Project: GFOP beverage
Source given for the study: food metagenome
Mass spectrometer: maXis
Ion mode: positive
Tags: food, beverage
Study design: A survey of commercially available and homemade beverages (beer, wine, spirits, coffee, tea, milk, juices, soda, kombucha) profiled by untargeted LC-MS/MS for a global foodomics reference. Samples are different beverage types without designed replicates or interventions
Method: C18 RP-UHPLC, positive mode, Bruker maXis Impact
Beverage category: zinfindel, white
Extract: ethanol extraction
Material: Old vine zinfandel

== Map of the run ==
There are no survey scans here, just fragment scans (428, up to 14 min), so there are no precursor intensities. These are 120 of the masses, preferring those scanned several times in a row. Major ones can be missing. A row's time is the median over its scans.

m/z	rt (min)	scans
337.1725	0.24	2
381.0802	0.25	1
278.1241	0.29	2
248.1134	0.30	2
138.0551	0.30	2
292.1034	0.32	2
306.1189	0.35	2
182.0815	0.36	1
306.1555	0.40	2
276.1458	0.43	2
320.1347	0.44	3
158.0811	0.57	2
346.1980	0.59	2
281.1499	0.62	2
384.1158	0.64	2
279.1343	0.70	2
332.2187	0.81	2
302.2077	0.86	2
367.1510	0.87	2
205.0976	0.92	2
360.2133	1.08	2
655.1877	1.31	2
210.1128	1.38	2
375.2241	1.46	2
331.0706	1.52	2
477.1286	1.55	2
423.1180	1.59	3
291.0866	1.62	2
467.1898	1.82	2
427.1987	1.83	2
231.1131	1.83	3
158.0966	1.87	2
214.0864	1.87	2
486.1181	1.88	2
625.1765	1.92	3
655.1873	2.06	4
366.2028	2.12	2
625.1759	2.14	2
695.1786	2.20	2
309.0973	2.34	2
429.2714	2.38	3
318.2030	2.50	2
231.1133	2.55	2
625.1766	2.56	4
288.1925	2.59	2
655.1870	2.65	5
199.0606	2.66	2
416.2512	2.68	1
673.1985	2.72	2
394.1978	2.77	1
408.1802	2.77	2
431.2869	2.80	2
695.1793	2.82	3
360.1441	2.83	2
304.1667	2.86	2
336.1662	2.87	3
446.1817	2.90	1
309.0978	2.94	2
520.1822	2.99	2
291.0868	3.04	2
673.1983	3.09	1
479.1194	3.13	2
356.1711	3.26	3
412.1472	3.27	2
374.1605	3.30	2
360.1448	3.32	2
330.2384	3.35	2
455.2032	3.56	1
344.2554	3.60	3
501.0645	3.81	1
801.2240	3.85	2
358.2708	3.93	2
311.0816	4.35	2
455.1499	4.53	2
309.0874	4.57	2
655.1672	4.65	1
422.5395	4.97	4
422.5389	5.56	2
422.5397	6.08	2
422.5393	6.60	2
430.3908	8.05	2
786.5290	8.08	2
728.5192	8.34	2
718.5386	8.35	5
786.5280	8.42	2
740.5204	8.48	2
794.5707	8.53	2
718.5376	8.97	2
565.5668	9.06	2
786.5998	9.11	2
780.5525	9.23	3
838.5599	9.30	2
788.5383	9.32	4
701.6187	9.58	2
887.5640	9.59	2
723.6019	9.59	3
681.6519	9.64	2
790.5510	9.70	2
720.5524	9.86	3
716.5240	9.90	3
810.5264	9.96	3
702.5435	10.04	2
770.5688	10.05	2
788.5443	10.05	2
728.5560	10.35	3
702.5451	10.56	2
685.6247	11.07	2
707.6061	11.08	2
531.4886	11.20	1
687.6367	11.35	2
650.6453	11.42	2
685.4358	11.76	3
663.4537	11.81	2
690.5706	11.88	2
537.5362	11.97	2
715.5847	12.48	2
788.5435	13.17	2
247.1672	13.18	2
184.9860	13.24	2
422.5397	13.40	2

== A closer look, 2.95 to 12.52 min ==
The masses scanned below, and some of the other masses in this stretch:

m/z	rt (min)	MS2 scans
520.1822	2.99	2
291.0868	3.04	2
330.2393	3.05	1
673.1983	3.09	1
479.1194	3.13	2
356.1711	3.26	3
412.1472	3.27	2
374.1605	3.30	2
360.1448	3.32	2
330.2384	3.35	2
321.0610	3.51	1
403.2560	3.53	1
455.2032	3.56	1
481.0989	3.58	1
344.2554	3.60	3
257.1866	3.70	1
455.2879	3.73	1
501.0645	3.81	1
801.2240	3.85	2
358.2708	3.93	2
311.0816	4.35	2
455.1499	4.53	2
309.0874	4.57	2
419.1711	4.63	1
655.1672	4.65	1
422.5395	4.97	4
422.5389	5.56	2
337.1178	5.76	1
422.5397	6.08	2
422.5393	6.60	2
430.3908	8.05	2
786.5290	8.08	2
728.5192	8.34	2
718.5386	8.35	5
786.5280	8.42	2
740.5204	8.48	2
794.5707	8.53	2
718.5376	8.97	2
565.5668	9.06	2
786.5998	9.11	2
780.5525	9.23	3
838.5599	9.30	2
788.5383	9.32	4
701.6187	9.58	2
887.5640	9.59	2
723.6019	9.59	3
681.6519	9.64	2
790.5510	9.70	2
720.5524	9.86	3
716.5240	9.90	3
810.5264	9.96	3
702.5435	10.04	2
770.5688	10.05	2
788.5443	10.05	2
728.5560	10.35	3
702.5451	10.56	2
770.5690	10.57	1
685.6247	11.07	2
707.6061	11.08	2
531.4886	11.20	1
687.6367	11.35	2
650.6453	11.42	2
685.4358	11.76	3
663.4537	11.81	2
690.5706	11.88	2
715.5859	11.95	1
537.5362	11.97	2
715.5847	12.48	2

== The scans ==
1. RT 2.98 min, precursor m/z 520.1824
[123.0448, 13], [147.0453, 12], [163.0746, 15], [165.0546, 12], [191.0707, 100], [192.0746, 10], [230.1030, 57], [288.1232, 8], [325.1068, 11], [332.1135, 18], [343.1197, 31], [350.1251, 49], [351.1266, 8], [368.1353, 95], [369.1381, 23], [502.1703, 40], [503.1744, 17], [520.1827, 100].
Likely formula C25H29NO11 ([M+H]+, ion C25H30NO11+). Confidence 0.90.
Fragment ions:
520.1827 precursor
502.1703 C25H28NO10+ loss of H2O
368.1353 C17H22NO8+
350.1251 C17H20NO7+
343.1197 C22H17NO3+•
332.1135 C17H18NO6+
325.1068 C19H17O5+
288.1232 C16H18NO4+
230.1030 C10H16NO5+
191.0707 C11H11O3+
165.0546 C9H9O3+
163.0746 C10H11O2+
123.0448 C7H7O2+

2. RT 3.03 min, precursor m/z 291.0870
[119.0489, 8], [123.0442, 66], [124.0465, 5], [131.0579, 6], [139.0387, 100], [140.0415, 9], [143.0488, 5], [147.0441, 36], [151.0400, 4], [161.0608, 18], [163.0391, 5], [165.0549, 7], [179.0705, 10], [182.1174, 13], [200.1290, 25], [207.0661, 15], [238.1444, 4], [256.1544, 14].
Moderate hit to epicatechin, C1c2c(O)cc(O)cc2OC(c2ccc(O)c(O)c2)C1O; C15H14O6 as [M+H]+. The formula is firmer than the structure. Alternative with the same formula: 3`,4,4`,5,7-Pentahydroxyflavan (Oc1cc(O)c2c(c1)OC(c1ccc(O)c(O)c1)CC2O).
Fragment ions:
207.0661 C11H11O4+ loss of C4H4O2
179.0705 C10H11O3+
165.0549 C9H9O3+
163.0391 C9H7O3+
161.0608 C10H9O2+
151.0400 C8H7O3+
147.0441 C9H7O2+
143.0488 C10H7O+
139.0387 C7H7O3+
123.0442 C7H7O2+
119.0489 C8H7O+

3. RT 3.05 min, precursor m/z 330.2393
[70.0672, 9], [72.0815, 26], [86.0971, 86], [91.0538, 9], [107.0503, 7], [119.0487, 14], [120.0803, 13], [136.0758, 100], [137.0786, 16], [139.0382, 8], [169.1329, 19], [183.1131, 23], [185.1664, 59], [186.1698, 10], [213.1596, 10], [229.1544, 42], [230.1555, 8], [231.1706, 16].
Likely formula C16H31N3O4 ([M+H]+, ion C16H32N3O4+). Confidence 0.93.
Fragment ions:
231.1706 C11H23N2O3+ loss of C5H9NO
229.1544 C11H21N2O3+
213.1596 C11H21N2O2+
183.1131 C9H15N2O2+
169.1329 C9H17N2O+
136.0758 C8H10NO+
120.0803 C8H10N+
119.0487 C8H7O+
107.0503 C7H7O+
91.0538 C7H7+
86.0971 C5H12N+
72.0815 C4H10N+

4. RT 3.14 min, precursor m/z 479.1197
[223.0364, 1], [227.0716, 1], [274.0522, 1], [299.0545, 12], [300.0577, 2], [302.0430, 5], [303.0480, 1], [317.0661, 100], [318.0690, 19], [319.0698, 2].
Composition C22H23O12+; not identified further. Confidence 1.00.
Fragment ions:
317.0661 C16H13O7+
299.0545 C16H11O6+

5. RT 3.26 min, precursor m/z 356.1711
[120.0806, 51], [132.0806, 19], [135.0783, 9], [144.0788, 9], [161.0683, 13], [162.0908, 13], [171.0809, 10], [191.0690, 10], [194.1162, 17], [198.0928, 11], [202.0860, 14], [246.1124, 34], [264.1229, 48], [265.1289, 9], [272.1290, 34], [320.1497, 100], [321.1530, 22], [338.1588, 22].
Likely formula C17H25NO7 ([M+H]+, ion C17H26NO7+). Confidence 0.97.
Fragment ions:
338.1588 C17H24NO6+ loss of H2O
320.1497 C17H22NO5+ loss of 2 H2O
272.1290 C16H18NO3+
264.1229 C14H18NO4+ loss of C3H8O3
246.1124 C14H16NO3+
171.0809 C12H11O+
162.0908 C10H12NO+
132.0806 C9H10N+
120.0806 C8H10N+

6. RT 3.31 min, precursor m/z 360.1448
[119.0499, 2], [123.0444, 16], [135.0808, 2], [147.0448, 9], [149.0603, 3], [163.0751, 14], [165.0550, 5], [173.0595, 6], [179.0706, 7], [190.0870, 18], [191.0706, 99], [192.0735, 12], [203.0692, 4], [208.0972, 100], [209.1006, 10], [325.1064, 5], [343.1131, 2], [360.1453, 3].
Likely formula C19H21NO6 ([M+H]+, ion C19H22NO6+). Confidence 0.97. Likely class: Flavonoids.
Chance of each structure for C19H21NO6 [M+H]+:
Oc1ccc(C2Oc3cc(O)c(C4CCCN4)c(O)c3CC2O)cc1O (in silico) 0.12
Oc1ccc(C2Oc3c(c(O)cc(O)c3C3CCCN3)CC2O)cc1O (in silico) 0.03
other 0.85
Fragment ions:
360.1453 precursor
325.1064 C19H17O5+ loss of H2O + NH3
208.0972 C11H14NO3+
191.0706 C11H11O3+
190.0870 C11H12NO2+
179.0706 C10H11O3+
173.0595 C11H9O2+
165.0550 C9H9O3+
163.0751 C10H11O2+
147.0448 C9H7O2+
123.0444 C7H7O2+

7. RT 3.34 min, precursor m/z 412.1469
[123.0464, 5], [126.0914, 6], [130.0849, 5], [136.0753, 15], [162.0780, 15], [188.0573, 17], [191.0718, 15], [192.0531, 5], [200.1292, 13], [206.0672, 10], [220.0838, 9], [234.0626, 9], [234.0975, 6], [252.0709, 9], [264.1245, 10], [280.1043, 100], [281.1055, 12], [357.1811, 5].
Likely formula C16H21N5O8 ([M+H]+, ion C16H22N5O8+). Confidence 0.94.
Chance of each structure for C16H21N5O8 [M+H]+:
CCOC(=O)CC(Nc1ncnc2c1ncn2C1OC(CO)C(O)C1O)C(=O)O (in silico) 0.17
CCOC(=O)C(CC(=O)O)Nc1ncnc2c1ncn2C1OC(CO)C(O)C1O (in silico) 0.05
other 0.78
Fragment ions:
280.1043 C11H14N5O4+
264.1245 C15H14N5+
252.0709 C8H14NO8+
234.0975 C9H16NO6+
234.0626 C9H8N5O3+
220.0838 C9H10N5O2+
200.1292 C10H18NO3+
188.0573 C8H6N5O+
162.0780 C7H8N5+
136.0753 C8H10NO+
126.0914 C7H12NO+

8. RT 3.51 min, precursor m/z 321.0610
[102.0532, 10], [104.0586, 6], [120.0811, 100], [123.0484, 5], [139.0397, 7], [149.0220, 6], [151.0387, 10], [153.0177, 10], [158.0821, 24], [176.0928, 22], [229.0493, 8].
By mass alone: 139.0397 C7H7O3+, 120.0811 C8H10N+. Formula: undetermined. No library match.

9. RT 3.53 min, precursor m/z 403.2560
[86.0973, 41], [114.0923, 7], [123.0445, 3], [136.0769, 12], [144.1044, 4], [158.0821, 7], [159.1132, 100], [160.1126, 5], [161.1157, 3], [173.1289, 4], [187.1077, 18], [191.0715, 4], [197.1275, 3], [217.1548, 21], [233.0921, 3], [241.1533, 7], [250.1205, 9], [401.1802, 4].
Ion formula probably C18H35N4O6+. A better scan would help confirm this. Confidence 0.72.
Fragment ions:
217.1548 C10H21N2O3+
191.0715 C11H11O3+
187.1077 C8H15N2O3+
173.1289 C8H17N2O2+
160.1126 C11H14N+
159.1132 C7H15N2O2+
158.0821 C7H12NO3+
114.0923 C6H12NO+
86.0973 C5H12N+

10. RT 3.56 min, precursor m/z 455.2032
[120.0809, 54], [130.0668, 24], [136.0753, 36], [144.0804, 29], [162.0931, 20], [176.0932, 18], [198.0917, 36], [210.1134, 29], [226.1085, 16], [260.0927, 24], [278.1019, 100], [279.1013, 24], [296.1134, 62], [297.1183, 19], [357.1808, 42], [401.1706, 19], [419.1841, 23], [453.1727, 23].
Likely formula C21H30N2O9 ([M+H]+, ion C21H31N2O9+). Confidence 0.90.
Fragment ions:
401.1706 C21H25N2O6+ loss of 3 H2O
357.1808 C20H25N2O4+
296.1134 C14H18NO6+
279.1013 C18H15O3+
278.1019 C14H16NO5+
260.0927 C14H14NO4+
226.1085 C11H16NO4+
210.1134 C11H16NO3+
198.0917 C13H12NO+
144.0804 C10H10N+
136.0753 C8H10NO+
120.0809 C8H10N+

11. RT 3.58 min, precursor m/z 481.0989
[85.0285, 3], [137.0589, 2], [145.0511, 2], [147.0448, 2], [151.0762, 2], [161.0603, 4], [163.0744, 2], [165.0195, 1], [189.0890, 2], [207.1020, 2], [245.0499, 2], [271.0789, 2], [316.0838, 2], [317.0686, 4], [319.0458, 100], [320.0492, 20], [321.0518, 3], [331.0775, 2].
Neutral losses: C6H10O5 to 319.0458. Formula: undetermined. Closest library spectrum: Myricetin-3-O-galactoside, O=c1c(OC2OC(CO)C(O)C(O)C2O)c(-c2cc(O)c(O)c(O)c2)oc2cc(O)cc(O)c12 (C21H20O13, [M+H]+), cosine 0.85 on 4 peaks; too weak to name it.

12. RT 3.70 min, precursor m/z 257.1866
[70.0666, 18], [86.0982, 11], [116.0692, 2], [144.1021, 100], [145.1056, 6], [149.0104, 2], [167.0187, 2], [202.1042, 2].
By mass alone: 144.1021 C7H14NO2+. Candidate ion formulas, none certain: C13H25N2O3+ 0.23. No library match.

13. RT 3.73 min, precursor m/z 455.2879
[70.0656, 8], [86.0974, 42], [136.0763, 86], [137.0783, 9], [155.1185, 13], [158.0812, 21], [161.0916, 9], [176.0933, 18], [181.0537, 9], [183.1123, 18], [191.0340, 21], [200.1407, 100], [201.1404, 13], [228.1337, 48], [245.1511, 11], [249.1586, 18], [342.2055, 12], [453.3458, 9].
By mass alone: 161.0916 C6H13N2O3+, 158.0812 C7H12NO3+, 155.1185 C8H15N2O+, 136.0763 C8H10NO+, 70.0656 C4H8N+. Formula: undetermined. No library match.

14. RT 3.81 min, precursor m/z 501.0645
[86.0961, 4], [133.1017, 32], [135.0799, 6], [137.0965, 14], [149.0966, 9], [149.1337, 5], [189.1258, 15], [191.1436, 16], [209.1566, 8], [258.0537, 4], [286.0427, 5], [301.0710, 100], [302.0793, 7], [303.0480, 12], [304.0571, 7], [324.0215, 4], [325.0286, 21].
Ion formula probably C21H18NaO13+. Confidence 0.76.
Fragment ions:
303.0480 C13H12NaO7+
301.0710 C16H13O6+
149.0966 C10H13O+
137.0965 C9H13O+
135.0799 C9H11O+
133.1017 C10H13+

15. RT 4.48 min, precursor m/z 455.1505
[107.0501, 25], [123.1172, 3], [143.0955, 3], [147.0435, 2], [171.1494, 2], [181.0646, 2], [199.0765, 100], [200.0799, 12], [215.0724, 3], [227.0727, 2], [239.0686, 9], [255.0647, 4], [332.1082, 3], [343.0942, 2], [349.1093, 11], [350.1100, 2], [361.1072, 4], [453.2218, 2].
Formula: undetermined. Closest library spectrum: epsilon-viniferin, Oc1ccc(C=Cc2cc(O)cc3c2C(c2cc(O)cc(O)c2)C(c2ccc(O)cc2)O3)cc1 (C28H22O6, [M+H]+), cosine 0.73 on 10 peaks; too weak to name it.

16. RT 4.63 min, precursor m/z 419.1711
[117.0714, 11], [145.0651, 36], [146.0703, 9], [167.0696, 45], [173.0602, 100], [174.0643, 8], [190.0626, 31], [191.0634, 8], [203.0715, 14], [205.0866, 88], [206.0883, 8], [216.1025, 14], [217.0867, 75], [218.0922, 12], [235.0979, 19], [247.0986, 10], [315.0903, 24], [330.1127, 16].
[M+H]+ of C22H26O8; best candidate, uncertain: syringaresinol, COc1cc(C2OCC3C(c4cc(OC)c(O)c(OC)c4)OCC23)cc(OC)c1O. Confidence 0.69.
Chance of each structure for C22H26O8 [M+H]+:
syringaresinol, COc1cc(C2OCC3C(c4cc(OC)c(O)c(OC)c4)OCC23)cc(OC)c1O 0.69
COc1cc(O)cc(OC)c1C1OCC2C(c3c(OC)cc(O)cc3OC)OCC12 0.05
other 0.26
Fragment ions:
217.0867 C13H13O3+
205.0866 C12H13O3+
203.0715 C12H11O3+
190.0626 C11H10O3+•
173.0602 C11H9O2+
167.0696 C9H11O3+
145.0651 C10H9O+

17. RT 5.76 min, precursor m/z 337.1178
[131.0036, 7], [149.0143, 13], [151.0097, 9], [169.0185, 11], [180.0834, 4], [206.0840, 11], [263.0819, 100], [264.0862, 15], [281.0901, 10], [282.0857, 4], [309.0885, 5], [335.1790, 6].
Reads as metal adduct ion. Confidence 0.51.

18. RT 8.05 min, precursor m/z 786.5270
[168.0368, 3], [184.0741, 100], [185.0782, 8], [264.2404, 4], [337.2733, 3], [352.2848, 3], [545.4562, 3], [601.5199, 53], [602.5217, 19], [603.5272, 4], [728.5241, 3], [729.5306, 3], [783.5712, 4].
[M+H]+ of PS 36:3, C42H76NO10P (rule-based lipid annotation).
Fragment ions:
601.5199 C39H69O4+

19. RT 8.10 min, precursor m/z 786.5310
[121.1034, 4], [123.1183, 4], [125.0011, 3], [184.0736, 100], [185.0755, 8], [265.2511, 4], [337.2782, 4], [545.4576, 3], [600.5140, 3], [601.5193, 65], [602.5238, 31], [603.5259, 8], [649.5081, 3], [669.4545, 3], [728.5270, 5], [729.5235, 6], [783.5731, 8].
PS 36:3, C42H76NO10P, [M+H]+; phosphatidylserine by its class-specific fragments.
Fragment ions:
601.5193 C39H69O4+

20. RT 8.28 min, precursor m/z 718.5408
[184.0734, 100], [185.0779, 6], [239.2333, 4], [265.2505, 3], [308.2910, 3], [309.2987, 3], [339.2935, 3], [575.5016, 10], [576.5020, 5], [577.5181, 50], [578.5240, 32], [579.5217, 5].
Composition C39H77NO8P+; not identified further. Confidence 1.00.
Fragment ions:
577.5181 C37H69O4+
575.5016 C37H67O4+
184.0734 C5H15NO4P+

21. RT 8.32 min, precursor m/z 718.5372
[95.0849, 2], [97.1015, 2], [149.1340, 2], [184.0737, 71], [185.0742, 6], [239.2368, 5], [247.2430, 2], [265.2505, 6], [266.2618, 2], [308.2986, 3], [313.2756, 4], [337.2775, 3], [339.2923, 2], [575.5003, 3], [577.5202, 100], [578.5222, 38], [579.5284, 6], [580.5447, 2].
Composition C39H77NO8P+; not identified further. Confidence 1.00.
Fragment ions:
577.5202 C37H69O4+
239.2368 C16H31O+
184.0737 C5H15NO4P+

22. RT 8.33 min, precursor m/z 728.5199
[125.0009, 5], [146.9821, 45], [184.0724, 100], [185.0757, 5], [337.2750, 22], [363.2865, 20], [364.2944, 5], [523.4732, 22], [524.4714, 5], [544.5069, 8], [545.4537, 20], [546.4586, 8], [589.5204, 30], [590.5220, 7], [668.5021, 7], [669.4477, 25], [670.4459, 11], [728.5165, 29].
Ion formula probably C38H76NNaO8P+. Confidence 0.75.
Fragment ions:
728.5165 precursor
669.4477 C35H67NaO8P+ loss of C3H9N
545.4537 C33H62NaO4+
544.5069 C34H67NNaO2+
523.4732 C33H63O4+
363.2865 C21H40NaO3+
337.2750 C21H37O3+
146.9821 C2H5NaO4P+

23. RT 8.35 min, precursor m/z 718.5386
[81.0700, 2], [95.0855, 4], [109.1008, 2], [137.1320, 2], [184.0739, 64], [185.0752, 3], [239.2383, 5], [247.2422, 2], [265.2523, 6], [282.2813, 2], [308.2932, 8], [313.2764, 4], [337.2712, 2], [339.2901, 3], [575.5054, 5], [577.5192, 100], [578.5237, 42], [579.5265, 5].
Composition C39H77NO8P+; not identified further. Confidence 1.00.
Fragment ions:
577.5192 C37H69O4+
575.5054 C37H67O4+
265.2523 C18H33O+
239.2383 C16H31O+
184.0739 C5H15NO4P+

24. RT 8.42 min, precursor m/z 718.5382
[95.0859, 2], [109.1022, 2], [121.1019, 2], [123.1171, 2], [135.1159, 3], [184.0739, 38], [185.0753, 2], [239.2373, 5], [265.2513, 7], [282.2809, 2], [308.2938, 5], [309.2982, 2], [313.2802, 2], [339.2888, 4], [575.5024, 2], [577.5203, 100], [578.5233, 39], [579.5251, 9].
Composition C39H77NO8P+; not identified further. Confidence 1.00.
Fragment ions:
577.5203 C37H69O4+
239.2373 C16H31O+
184.0739 C5H15NO4P+

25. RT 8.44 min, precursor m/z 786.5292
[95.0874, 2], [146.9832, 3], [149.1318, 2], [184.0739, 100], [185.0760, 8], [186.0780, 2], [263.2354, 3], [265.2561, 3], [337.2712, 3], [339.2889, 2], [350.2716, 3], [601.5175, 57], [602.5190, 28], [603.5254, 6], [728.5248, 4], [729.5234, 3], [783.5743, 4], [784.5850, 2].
Lipid PS 36:3 (C42H76NO10P, [M+H]+); chains and positions are not fixed. Confidence 0.97.
Fragment ions:
728.5248 C40H75NO8P+ loss of C2H2O2
601.5175 C39H69O4+
184.0739 C5H15NO4P+

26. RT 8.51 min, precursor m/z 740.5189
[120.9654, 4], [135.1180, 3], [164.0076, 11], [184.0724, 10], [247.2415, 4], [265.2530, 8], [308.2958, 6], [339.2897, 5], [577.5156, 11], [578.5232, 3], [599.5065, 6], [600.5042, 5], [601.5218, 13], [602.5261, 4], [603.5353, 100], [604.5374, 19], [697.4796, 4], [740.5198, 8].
Ion formula probably C39H76NNaO8P+. Another ion of the same compound would help confirm this. Confidence 0.74.
Fragment ions:
740.5198 precursor
577.5156 C35H70NaO4+
339.2897 C21H39O3+
308.2958 C20H38NO+
265.2530 C18H33O+
247.2415 C18H31+
164.0076 C2H8NNaO4P+

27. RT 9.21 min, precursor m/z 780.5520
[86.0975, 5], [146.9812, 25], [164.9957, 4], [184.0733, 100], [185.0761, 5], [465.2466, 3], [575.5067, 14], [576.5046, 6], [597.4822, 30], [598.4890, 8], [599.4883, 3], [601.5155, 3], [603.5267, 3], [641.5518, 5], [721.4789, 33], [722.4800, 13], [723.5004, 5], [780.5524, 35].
Ion formula probably C42H80NNaO8P+. Confidence 0.62.
Fragment ions:
780.5524 precursor
721.4789 C39H71NaO8P+ loss of C3H9N
146.9812 C2H5NaO4P+

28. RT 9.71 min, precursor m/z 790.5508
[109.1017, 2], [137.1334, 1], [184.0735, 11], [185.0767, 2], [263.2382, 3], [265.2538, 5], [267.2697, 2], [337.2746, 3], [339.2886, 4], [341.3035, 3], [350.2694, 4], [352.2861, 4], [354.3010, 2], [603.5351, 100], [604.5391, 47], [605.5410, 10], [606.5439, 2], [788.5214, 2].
Tentatively the lipid PS 36:2 (C42H78NO10P, [M+H]+). What was isolated is the M+2 isotope of that ion. Confidence 0.53.

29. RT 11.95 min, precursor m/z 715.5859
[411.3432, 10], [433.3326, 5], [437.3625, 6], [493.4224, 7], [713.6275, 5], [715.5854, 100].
Ion formula probably C43H80NaO6+.
Fragment ions:
715.5854 precursor
493.4224 C29H58NaO4+
433.3326 C27H45O4+
411.3432 C23H48NaO4+

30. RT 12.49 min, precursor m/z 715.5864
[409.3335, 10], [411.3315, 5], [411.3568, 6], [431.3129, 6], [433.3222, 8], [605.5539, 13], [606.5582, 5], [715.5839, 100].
Ion formula probably C43H80NaO6+.

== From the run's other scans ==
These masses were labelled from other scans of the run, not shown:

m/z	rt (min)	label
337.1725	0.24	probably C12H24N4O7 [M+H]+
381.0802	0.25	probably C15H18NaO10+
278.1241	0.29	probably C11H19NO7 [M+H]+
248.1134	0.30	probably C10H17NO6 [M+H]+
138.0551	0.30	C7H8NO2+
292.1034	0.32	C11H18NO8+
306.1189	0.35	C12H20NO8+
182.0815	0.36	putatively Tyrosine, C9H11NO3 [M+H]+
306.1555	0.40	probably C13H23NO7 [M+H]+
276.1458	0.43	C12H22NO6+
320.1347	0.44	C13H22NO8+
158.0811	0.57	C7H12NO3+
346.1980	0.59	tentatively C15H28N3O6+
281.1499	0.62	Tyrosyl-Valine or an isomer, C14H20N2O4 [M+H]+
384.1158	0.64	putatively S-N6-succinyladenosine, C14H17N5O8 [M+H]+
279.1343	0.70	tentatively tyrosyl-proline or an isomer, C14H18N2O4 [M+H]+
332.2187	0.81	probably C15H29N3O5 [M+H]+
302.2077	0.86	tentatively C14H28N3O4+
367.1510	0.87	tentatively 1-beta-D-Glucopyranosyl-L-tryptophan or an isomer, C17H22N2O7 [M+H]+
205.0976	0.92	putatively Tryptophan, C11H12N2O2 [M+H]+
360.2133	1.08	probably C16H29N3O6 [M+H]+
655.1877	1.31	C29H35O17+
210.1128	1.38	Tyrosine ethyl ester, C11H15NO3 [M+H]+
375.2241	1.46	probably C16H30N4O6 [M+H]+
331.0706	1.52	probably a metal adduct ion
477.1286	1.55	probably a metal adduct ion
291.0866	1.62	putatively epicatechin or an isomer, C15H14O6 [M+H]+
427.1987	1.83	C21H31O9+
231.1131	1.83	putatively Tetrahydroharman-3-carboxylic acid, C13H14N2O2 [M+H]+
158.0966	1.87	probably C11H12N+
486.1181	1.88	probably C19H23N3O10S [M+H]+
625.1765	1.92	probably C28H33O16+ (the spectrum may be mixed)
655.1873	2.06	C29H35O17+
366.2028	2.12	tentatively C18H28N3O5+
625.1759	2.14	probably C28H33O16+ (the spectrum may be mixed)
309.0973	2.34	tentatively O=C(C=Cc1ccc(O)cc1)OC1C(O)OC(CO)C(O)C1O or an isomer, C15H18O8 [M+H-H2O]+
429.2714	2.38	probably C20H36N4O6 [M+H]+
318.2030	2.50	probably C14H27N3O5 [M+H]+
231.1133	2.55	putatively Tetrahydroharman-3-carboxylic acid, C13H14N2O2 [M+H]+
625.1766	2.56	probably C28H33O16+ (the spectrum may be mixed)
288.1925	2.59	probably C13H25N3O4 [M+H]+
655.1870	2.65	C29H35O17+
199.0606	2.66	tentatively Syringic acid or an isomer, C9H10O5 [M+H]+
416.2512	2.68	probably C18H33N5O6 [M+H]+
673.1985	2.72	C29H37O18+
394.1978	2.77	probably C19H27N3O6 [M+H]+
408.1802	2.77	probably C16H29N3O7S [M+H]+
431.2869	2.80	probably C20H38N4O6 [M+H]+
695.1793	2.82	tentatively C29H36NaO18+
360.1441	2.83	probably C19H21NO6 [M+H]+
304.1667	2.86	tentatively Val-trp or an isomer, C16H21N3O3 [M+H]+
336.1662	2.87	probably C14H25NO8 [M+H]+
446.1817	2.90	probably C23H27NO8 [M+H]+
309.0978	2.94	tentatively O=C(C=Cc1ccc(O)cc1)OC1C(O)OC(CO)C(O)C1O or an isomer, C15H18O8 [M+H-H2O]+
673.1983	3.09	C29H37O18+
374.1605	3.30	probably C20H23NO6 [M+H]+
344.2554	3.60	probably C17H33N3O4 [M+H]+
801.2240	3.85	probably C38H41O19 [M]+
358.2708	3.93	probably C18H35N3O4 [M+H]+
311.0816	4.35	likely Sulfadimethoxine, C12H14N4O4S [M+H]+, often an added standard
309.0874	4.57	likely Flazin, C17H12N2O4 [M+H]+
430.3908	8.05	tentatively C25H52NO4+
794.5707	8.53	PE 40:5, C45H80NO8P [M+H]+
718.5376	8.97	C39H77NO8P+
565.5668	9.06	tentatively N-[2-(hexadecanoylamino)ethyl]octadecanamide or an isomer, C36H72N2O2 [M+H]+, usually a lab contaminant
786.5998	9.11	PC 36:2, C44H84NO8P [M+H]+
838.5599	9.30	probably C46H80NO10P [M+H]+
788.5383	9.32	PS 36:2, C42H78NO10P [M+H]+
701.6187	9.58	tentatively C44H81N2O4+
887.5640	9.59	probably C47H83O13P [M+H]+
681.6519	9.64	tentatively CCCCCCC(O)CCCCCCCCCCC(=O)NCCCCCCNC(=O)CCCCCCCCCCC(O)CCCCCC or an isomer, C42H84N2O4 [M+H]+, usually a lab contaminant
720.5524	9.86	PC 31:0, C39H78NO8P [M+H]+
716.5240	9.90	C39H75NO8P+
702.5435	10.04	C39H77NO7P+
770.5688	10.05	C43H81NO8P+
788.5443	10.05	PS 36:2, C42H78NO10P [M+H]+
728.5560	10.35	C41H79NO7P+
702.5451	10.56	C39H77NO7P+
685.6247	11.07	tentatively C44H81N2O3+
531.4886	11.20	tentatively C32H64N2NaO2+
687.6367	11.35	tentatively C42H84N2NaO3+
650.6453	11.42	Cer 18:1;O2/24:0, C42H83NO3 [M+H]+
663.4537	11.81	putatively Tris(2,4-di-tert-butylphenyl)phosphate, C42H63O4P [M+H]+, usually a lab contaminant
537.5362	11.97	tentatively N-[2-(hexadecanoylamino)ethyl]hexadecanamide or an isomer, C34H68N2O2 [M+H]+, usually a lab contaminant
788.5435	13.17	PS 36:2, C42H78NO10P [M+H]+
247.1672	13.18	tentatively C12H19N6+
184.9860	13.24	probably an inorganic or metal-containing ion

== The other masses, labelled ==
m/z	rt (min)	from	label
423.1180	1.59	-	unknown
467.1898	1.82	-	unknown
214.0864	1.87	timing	probably [M+H-NH3]+ of the molecule that gives 231.1131 (putatively Tetrahydroharman-3-carboxylic acid)
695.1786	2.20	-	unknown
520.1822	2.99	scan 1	probably C25H29NO11 [M+H]+
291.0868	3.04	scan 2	tentatively epicatechin or an isomer, C15H14O6 [M+H]+
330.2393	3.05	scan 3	probably C16H31N3O4 [M+H]+
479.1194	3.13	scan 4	C22H23O12+
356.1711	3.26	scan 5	probably C17H25NO7 [M+H]+
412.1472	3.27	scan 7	probably C16H21N5O8 [M+H]+
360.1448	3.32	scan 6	probably C19H21NO6 [M+H]+
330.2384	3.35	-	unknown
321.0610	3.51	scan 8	unknown
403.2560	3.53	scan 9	tentatively C18H35N4O6+
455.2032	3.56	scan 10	probably C21H30N2O9 [M+H]+
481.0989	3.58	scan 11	unknown
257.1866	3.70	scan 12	unknown
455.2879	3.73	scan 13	unknown
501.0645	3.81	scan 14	tentatively C21H18NaO13+
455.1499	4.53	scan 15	unknown
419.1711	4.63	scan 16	tentatively syringaresinol, C22H26O8 [M+H]+
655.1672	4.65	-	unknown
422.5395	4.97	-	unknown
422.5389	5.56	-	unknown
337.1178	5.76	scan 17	probably a metal adduct ion
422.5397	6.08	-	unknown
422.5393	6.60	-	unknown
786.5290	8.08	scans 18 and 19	PS 36:3, C42H76NO10P [M+H]+
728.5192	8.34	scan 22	tentatively C38H76NNaO8P+
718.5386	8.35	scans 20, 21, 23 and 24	C39H77NO8P+
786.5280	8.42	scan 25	PS 36:3, C42H76NO10P [M+H]+
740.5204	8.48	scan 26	tentatively C39H76NNaO8P+
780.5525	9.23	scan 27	tentatively C42H80NNaO8P+
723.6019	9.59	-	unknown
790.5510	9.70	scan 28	perhaps an isotope peak of C42H79NO10P+
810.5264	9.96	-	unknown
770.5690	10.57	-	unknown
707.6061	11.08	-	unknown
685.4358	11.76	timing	probably [M+Na]+ of the molecule that gives 663.4537 (putatively Tris(2,4-di-tert-butylphenyl)phosphate), usually a lab contaminant
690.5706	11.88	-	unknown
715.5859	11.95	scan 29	tentatively C43H80NaO6+
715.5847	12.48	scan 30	tentatively C43H80NaO6+
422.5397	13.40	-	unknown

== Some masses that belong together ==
- At 1.83 min, 2 masses probably come from one molecule, putatively Tetrahydroharman-3-carboxylic acid (C13H14N2O2): 231.1131 [M+H]+ and 214.0864 [M+H-NH3]+.
- At 11.81 min, 2 masses probably come from one molecule, putatively Tris(2,4-di-tert-butylphenyl)phosphate (C42H63O4P), usually a lab contaminant: 663.4537 [M+H]+ and 685.4358 [M+Na]+.